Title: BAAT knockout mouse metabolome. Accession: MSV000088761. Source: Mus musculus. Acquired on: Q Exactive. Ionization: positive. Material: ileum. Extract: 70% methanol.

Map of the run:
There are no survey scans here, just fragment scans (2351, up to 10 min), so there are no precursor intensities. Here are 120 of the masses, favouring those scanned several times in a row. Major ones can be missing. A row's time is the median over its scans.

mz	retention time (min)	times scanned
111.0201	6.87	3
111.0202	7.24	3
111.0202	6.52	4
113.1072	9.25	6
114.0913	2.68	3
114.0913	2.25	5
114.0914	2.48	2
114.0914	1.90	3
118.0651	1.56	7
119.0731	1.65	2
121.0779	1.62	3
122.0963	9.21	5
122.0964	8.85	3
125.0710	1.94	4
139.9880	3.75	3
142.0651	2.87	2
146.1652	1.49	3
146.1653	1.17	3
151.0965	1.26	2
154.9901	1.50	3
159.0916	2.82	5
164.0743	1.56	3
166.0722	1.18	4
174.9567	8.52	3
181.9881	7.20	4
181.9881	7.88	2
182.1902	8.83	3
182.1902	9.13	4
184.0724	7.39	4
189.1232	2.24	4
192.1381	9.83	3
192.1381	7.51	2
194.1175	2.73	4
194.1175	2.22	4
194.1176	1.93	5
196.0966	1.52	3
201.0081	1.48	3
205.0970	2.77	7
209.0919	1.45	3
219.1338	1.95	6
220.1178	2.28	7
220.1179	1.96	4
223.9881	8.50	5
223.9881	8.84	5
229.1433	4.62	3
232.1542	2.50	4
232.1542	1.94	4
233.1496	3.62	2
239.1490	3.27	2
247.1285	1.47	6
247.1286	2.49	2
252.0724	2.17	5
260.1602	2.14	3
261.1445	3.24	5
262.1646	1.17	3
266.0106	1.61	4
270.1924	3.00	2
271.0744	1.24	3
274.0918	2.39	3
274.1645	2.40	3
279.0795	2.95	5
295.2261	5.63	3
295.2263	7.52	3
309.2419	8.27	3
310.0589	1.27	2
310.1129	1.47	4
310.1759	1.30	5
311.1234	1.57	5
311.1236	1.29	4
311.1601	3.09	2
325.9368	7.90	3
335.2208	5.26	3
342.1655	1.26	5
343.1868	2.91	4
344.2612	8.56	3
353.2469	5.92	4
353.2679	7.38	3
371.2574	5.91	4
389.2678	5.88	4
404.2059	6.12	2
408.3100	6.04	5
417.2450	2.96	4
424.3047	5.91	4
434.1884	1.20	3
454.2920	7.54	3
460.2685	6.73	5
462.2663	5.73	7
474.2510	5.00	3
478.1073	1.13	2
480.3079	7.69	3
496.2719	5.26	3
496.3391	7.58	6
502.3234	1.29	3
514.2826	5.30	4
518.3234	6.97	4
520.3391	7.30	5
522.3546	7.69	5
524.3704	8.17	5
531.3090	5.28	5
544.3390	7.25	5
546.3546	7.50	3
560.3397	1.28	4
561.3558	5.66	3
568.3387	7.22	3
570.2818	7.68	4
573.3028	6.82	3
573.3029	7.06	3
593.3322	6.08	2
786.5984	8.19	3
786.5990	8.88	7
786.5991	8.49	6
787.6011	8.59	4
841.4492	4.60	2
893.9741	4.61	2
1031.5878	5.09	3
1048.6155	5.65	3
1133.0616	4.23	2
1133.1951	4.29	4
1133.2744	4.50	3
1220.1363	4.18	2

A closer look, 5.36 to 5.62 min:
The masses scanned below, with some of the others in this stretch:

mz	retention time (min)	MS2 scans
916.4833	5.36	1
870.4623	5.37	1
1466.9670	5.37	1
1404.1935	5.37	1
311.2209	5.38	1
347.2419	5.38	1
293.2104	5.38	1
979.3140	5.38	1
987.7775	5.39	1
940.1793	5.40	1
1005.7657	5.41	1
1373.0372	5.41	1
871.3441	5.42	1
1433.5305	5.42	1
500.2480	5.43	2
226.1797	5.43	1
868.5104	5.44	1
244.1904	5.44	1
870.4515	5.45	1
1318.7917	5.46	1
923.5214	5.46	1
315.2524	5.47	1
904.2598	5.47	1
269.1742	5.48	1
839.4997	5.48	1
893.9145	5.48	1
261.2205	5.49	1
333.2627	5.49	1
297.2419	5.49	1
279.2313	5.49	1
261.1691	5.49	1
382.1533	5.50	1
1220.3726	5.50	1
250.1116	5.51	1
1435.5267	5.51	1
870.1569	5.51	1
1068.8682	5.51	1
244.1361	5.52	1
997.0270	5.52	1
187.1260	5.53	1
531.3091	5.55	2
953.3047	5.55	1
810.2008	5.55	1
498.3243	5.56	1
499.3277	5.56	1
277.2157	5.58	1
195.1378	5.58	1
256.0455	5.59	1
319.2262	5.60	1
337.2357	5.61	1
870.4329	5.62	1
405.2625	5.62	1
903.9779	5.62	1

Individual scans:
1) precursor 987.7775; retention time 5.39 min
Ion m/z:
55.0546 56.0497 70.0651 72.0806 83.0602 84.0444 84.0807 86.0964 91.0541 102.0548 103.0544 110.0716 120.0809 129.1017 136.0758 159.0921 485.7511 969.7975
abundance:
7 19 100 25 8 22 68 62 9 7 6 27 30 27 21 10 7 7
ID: By mass alone: 129.1017 C6H13N2O+, 120.0809 C8H10N+, 86.0964 C5H12N+, 84.0807 C5H10N+, 70.0651 C4H8N+.

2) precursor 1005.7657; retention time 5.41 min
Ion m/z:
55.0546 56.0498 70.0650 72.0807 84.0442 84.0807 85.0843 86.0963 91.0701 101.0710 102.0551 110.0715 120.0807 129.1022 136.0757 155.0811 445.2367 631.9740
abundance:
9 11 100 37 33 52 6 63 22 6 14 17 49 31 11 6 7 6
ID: By mass alone: 120.0807 C8H10N+, 86.0963 C5H12N+, 84.0807 C5H10N+, 72.0807 C4H10N+, 70.0650 C4H8N+.

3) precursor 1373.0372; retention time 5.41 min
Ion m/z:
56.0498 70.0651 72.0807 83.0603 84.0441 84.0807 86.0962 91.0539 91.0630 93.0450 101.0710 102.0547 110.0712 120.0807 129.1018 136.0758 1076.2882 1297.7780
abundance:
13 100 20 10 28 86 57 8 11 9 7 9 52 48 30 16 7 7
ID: By mass alone: 120.0807 C8H10N+, 110.0712 C5H8N3+, 86.0962 C5H12N+, 84.0807 C5H10N+, 70.0651 C4H8N+.

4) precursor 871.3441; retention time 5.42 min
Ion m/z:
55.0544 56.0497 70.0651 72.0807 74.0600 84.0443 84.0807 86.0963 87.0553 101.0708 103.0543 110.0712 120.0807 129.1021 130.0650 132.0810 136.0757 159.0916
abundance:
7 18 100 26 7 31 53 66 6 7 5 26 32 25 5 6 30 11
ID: By mass alone: 120.0807 C8H10N+, 86.0963 C5H12N+, 84.0807 C5H10N+, 84.0443 C4H6NO+, 70.0651 C4H8N+.

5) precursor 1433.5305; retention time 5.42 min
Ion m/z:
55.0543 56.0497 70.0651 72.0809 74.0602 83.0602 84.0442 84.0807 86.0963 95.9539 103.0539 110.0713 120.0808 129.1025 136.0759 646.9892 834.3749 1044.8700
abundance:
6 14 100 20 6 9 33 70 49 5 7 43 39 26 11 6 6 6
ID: By mass alone: 120.0808 C8H10N+, 110.0713 C5H8N3+, 86.0963 C5H12N+, 84.0807 C5H10N+, 70.0651 C4H8N+.

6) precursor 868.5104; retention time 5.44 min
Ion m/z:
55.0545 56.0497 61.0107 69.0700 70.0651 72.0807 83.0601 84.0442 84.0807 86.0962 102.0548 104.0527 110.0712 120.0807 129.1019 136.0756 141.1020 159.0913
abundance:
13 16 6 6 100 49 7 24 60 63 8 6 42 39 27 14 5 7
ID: By mass alone: 110.0712 C5H8N3+, 86.0962 C5H12N+, 84.0807 C5H10N+, 72.0807 C4H10N+, 70.0651 C4H8N+.

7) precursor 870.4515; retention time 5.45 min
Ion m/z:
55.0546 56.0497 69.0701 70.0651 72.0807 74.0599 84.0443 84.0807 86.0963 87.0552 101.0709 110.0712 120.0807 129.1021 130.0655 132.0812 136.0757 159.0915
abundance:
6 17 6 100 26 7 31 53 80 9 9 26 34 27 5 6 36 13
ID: By mass alone: 136.0757 C8H10NO+, 120.0807 C8H10N+, 86.0963 C5H12N+, 84.0807 C5H10N+, 70.0651 C4H8N+.

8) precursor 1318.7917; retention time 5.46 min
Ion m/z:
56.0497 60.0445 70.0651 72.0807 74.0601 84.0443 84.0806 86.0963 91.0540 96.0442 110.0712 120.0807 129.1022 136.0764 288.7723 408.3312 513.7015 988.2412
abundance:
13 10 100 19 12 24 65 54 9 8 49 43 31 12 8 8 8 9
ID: By mass alone: 120.0807 C8H10N+, 110.0712 C5H8N3+, 86.0963 C5H12N+, 84.0806 C5H10N+, 70.0651 C4H8N+.

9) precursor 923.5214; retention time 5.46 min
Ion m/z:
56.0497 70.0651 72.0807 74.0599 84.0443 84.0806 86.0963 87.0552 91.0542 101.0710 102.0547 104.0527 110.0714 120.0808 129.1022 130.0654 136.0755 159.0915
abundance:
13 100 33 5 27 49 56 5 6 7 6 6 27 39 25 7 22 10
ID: By mass alone: 120.0808 C8H10N+, 86.0963 C5H12N+, 84.0806 C5H10N+, 72.0807 C4H10N+, 70.0651 C4H8N+.

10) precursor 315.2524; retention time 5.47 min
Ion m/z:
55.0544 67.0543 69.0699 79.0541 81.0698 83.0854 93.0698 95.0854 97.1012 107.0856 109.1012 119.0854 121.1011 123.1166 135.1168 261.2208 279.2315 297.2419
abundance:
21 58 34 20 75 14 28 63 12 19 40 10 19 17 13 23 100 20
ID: Precursor loses H2O to 297.2419, 2 H2O to 279.2315, 3 H2O to 261.2208. Tentatively the lipid FA 18:1;O2 (C18H34O4, [M+H]+).

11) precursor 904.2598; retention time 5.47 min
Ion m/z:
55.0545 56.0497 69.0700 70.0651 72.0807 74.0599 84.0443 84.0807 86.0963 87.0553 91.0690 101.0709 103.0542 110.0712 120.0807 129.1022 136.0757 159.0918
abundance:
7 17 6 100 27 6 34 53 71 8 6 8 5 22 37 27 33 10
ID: Best ion formula, uncertain: C43H47NNaO19+. This ion alone may not settle the call.

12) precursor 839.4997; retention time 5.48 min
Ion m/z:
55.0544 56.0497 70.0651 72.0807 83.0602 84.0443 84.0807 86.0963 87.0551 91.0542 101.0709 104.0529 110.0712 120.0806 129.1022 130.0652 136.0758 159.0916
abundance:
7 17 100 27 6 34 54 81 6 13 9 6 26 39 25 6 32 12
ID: By mass alone: 120.0806 C8H10N+, 86.0963 C5H12N+, 84.0807 C5H10N+, 84.0443 C4H6NO+, 70.0651 C4H8N+.

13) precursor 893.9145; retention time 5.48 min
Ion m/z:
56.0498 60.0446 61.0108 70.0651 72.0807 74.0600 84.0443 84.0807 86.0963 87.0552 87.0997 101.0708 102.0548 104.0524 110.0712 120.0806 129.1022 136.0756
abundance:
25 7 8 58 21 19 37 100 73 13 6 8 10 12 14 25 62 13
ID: By mass alone: 129.1022 C6H13N2O+, 86.0963 C5H12N+, 84.0807 C5H10N+, 84.0443 C4H6NO+, 70.0651 C4H8N+.

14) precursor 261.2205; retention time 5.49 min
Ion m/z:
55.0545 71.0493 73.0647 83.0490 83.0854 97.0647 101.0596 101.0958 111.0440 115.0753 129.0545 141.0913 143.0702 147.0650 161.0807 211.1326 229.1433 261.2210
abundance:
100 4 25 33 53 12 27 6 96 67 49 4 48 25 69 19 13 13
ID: Best ion formula, uncertain: C18H29O+. Much of the strong signal is not assigned to this ion.

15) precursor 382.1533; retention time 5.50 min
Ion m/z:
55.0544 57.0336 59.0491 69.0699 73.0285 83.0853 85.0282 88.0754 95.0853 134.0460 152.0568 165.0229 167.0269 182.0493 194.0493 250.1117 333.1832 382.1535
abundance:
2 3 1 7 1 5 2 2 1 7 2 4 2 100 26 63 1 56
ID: Precursor loses C5H8O4 to 250.1117. [M+H]+ of C16H23N5O4S, probably CSc1nc(NCC=C(C)C)c2ncn(C3OC(CO)C(O)C3O)c2n1.
Candidates for C16H23N5O4S [M+H]+, with the chance of each: CSc1nc(NCC=C(C)C)c2ncn(C3OC(CO)C(O)C3O)c2n1 0.78 | not listed 0.22

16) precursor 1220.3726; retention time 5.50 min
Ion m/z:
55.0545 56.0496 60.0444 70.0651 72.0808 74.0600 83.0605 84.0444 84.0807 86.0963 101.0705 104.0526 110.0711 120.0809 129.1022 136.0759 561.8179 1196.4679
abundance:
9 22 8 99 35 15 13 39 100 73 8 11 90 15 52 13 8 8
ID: By mass alone: 129.1022 C6H13N2O+, 110.0711 C5H8N3+, 86.0963 C5H12N+, 84.0807 C5H10N+, 70.0651 C4H8N+.

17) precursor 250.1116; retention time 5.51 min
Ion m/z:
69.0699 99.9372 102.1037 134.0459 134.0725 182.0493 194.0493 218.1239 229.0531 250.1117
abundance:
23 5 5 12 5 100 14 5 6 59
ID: Precursor loses C4H8 to 194.0493, C5H8 to 182.0493. Tentatively N-(3-methylbut-2-enyl)-2-methylsulfanyl-7H-purin-6-amine, CSc1nc(NCC=C(C)C)c2[nH]cnc2n1 (C11H15N5S, [M+H]+).
Candidates for C11H15N5S [M+H]+, with the chance of each: N-(3-methylbut-2-enyl)-2-methylsulfanyl-7H-purin-6-amine, CSc1nc(NCC=C(C)C)c2[nH]cnc2n1 0.60 | not listed 0.40

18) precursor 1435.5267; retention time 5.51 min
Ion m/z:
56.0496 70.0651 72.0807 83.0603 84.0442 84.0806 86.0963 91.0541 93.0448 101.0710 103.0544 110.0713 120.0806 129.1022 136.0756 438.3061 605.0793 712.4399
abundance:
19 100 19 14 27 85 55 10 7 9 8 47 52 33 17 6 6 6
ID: By mass alone: 120.0806 C8H10N+, 110.0713 C5H8N3+, 86.0963 C5H12N+, 84.0806 C5H10N+, 70.0651 C4H8N+.

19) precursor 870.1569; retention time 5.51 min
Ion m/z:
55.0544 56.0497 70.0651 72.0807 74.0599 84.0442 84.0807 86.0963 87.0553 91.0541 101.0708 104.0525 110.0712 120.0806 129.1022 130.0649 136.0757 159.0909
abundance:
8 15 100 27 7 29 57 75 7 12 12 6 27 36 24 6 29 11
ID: By mass alone: 136.0757 C8H10NO+, 120.0806 C8H10N+, 86.0963 C5H12N+, 84.0807 C5H10N+, 70.0651 C4H8N+.

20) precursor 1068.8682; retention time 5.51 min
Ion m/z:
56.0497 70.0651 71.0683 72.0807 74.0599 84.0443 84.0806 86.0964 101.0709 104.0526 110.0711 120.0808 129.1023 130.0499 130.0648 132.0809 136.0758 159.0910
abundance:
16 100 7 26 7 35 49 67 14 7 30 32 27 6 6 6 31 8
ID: By mass alone: 120.0808 C8H10N+, 86.0964 C5H12N+, 84.0806 C5H10N+, 84.0443 C4H6NO+, 70.0651 C4H8N+.

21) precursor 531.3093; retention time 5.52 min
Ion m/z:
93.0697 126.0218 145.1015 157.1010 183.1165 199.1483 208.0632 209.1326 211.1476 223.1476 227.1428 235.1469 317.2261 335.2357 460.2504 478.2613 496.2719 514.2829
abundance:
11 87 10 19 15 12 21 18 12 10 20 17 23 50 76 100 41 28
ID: Ion C26H47N2O7S+, likely [M+NH4]+ of C26H43NO7S; structure open.
Candidates for C26H43NO7S [M+NH4]+, with the chance of each: 7-oxo-taurodeoxycholate, CC(CCC(=O)NCCS(=O)(=O)O)C1CCC2C3C(=O)CC4CC(O)CCC4(C)C3CC(O)C12C 0.17 | CC(CCC(=O)NCCS(=O)(=O)O)C1CCC2C3C(=O)C(O)C4CC(O)CCC4(C)C3CCC12C (in silico) 0.09 | not listed 0.74

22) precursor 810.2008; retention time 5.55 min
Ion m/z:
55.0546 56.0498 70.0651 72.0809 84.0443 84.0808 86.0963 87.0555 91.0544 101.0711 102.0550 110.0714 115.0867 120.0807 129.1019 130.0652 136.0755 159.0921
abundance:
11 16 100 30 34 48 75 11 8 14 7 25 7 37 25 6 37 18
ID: By mass alone: 136.0755 C8H10NO+, 120.0807 C8H10N+, 86.0963 C5H12N+, 84.0808 C5H10N+, 70.0651 C4H8N+.

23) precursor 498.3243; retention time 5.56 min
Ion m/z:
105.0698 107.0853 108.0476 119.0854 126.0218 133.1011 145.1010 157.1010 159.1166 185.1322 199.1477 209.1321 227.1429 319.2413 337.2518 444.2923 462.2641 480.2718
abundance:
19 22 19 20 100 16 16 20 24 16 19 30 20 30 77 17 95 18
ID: Precursor loses 3 H2O to 444.2923. Best ion formula, uncertain: C27H48NO5S+.
Candidates for C27H47NO5S [M+H]+, with the chance of each: CC(CCC(=O)NCCS(=O)(=O)O)C1CCC2C3CC(C)C4CC(O)CCC4(C)C3CCC12C 0.05 | CC1CCC2(C)C(C1)CC(O)C1C2CCC2(C)C(C(C)CCC(=O)NCCS(=O)(=O)O)CCC12 0.04 | COC1CCC2(C)C(CCC3C2CCC2(C)C(C(C)CCC(=O)NCCS(=O)(=O)O)CCC32)C1 (in silico) 0.04 | CC1CC2CC(O)CCC2(C)C2CCC3(C)C(C(C)CCC(=O)NCCS(=O)(=O)O)CCC3C12 (in silico) 0.04 | CC(CCC(=O)NCCS(=O)(=O)O)C1CCC2C1(C)CCC1C3(C)CCCCC3CC(O)C12C 0.04 | not listed 0.79

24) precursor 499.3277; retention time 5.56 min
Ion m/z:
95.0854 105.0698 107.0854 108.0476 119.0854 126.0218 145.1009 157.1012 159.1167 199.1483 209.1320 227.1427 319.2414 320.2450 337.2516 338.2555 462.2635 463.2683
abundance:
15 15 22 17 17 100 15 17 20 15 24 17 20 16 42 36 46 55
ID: Ion C27H48NO5S+, likely [M+H]+ of C27H47NO5S; structure open. Class: Steroids and steroid derivatives. What was isolated is the M+1 isotope of that ion.

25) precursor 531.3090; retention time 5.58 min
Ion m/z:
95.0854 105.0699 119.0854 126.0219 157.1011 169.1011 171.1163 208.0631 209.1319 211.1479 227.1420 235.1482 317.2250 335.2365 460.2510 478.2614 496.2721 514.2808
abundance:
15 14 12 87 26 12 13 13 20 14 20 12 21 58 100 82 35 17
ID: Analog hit: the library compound | CC(CCC(=O)O)C1CCC2C3C(O)CC4CC(NCCS(=O)(=O)O)CCC4(C)C3CC(O)C12C | [M+NH4]+ | delta -2.0157 | -H2. That gives C26H43NO7S ([M+NH4]+). Suggests two fewer hydrogens (one more ring or double bond). Treat the relationship as a lead only.

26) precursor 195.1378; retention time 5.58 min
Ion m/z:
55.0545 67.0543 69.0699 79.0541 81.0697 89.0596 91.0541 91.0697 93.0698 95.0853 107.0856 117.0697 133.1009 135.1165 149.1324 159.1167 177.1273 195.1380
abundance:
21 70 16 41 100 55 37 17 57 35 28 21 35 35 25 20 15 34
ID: Composition C12H19O2+; not identified further.

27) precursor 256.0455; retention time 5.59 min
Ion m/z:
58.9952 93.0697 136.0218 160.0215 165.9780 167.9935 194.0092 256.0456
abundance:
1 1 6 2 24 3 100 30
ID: [M+H]+ of C11H13NO2S2, probably 2-[2-(1,3-benzothiazol-2-ylsulfanyl)ethoxy]ethanol, OCCOCCSc1nc2ccccc2s1.
Candidates for C11H13NO2S2 [M+H]+, with the chance of each: 2-[2-(1,3-benzothiazol-2-ylsulfanyl)ethoxy]ethanol, OCCOCCSc1nc2ccccc2s1 0.79 | not listed 0.21

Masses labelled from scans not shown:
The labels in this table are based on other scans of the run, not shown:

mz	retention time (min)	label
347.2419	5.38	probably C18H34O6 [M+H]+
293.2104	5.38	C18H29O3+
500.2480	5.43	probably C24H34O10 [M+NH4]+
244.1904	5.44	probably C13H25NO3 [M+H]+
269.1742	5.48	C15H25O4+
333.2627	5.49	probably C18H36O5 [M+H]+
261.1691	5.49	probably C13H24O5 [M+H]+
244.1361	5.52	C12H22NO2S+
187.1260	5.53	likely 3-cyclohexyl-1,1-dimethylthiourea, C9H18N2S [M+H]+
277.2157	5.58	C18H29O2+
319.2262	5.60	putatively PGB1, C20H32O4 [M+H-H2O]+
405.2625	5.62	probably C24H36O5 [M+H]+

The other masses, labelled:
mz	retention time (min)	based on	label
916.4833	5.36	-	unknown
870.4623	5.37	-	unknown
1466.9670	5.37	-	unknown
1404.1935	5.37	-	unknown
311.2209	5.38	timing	probably [M+H-2H2O]+ of the molecule that gives 347.2419 (C18H34O6)
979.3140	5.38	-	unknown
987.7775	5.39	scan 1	unknown
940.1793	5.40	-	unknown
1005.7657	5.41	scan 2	unknown
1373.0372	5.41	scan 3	unknown
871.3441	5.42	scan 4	unknown
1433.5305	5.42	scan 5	unknown
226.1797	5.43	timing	probably [M+H-H2O]+ of the molecule that gives 244.1904 (C13H25NO3)
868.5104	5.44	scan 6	unknown
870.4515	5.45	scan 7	unknown
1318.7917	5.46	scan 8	unknown
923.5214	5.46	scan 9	unknown
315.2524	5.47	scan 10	tentatively FA 18:1;O2, C18H34O4 [M+H]+
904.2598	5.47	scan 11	tentatively C43H47NNaO19+
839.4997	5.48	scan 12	unknown
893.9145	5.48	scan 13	unknown
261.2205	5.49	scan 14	tentatively C18H29O+ (the spectrum may be mixed)
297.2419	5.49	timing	probably [M+H-H2O]+ of the molecule that gives 315.2524 (tentatively FA 18:1;O2)
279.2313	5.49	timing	probably [M+H-2H2O]+ of the molecule that gives 315.2524 (tentatively FA 18:1;O2)
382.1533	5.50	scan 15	likely CSc1nc(NCC=C(C)C)c2ncn(C3OC(CO)C(O)C3O)c2n1, C16H23N5O4S [M+H]+
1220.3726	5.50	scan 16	unknown
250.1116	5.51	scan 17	tentatively N-(3-methylbut-2-enyl)-2-methylsulfanyl-7H-purin-6-amine, C11H15N5S [M+H]+
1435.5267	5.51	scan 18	unknown
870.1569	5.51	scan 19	unknown
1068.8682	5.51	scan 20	unknown
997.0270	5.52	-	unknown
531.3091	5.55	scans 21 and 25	probably C26H43NO7S [M+NH4]+
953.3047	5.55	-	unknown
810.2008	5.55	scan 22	unknown
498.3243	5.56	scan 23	tentatively C27H48NO5S+
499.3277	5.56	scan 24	perhaps an isotope peak of C27H48NO5S+
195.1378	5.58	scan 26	C12H19O2+
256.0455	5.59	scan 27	likely 2-[2-(1,3-benzothiazol-2-ylsulfanyl)ethoxy]ethanol, C11H13NO2S2 [M+H]+, usually a lab contaminant
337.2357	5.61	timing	probably [M+H]+ of the molecule that gives 319.2262 (putatively PGB1)
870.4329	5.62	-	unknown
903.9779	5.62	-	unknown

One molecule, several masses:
- At 5.38 min, 2 masses probably come from one molecule, C18H34O6: 347.2419 [M+H]+ and 311.2209 [M+H-2H2O]+.
- At 5.44 min, 2 masses probably come from one molecule, C13H25NO3: 244.1904 [M+H]+ and 226.1797 [M+H-H2O]+.
- At 5.47 min, 3 masses probably come from one molecule, tentatively FA 18:1;O2 (C18H34O4): 315.2524 [M+H]+, 297.2419 [M+H-H2O]+ and 279.2313 [M+H-2H2O]+.
- At 5.60 min, 2 masses probably come from one molecule, putatively PGB1 (C20H32O4): 319.2262 [M+H-H2O]+ and 337.2357 [M+H]+.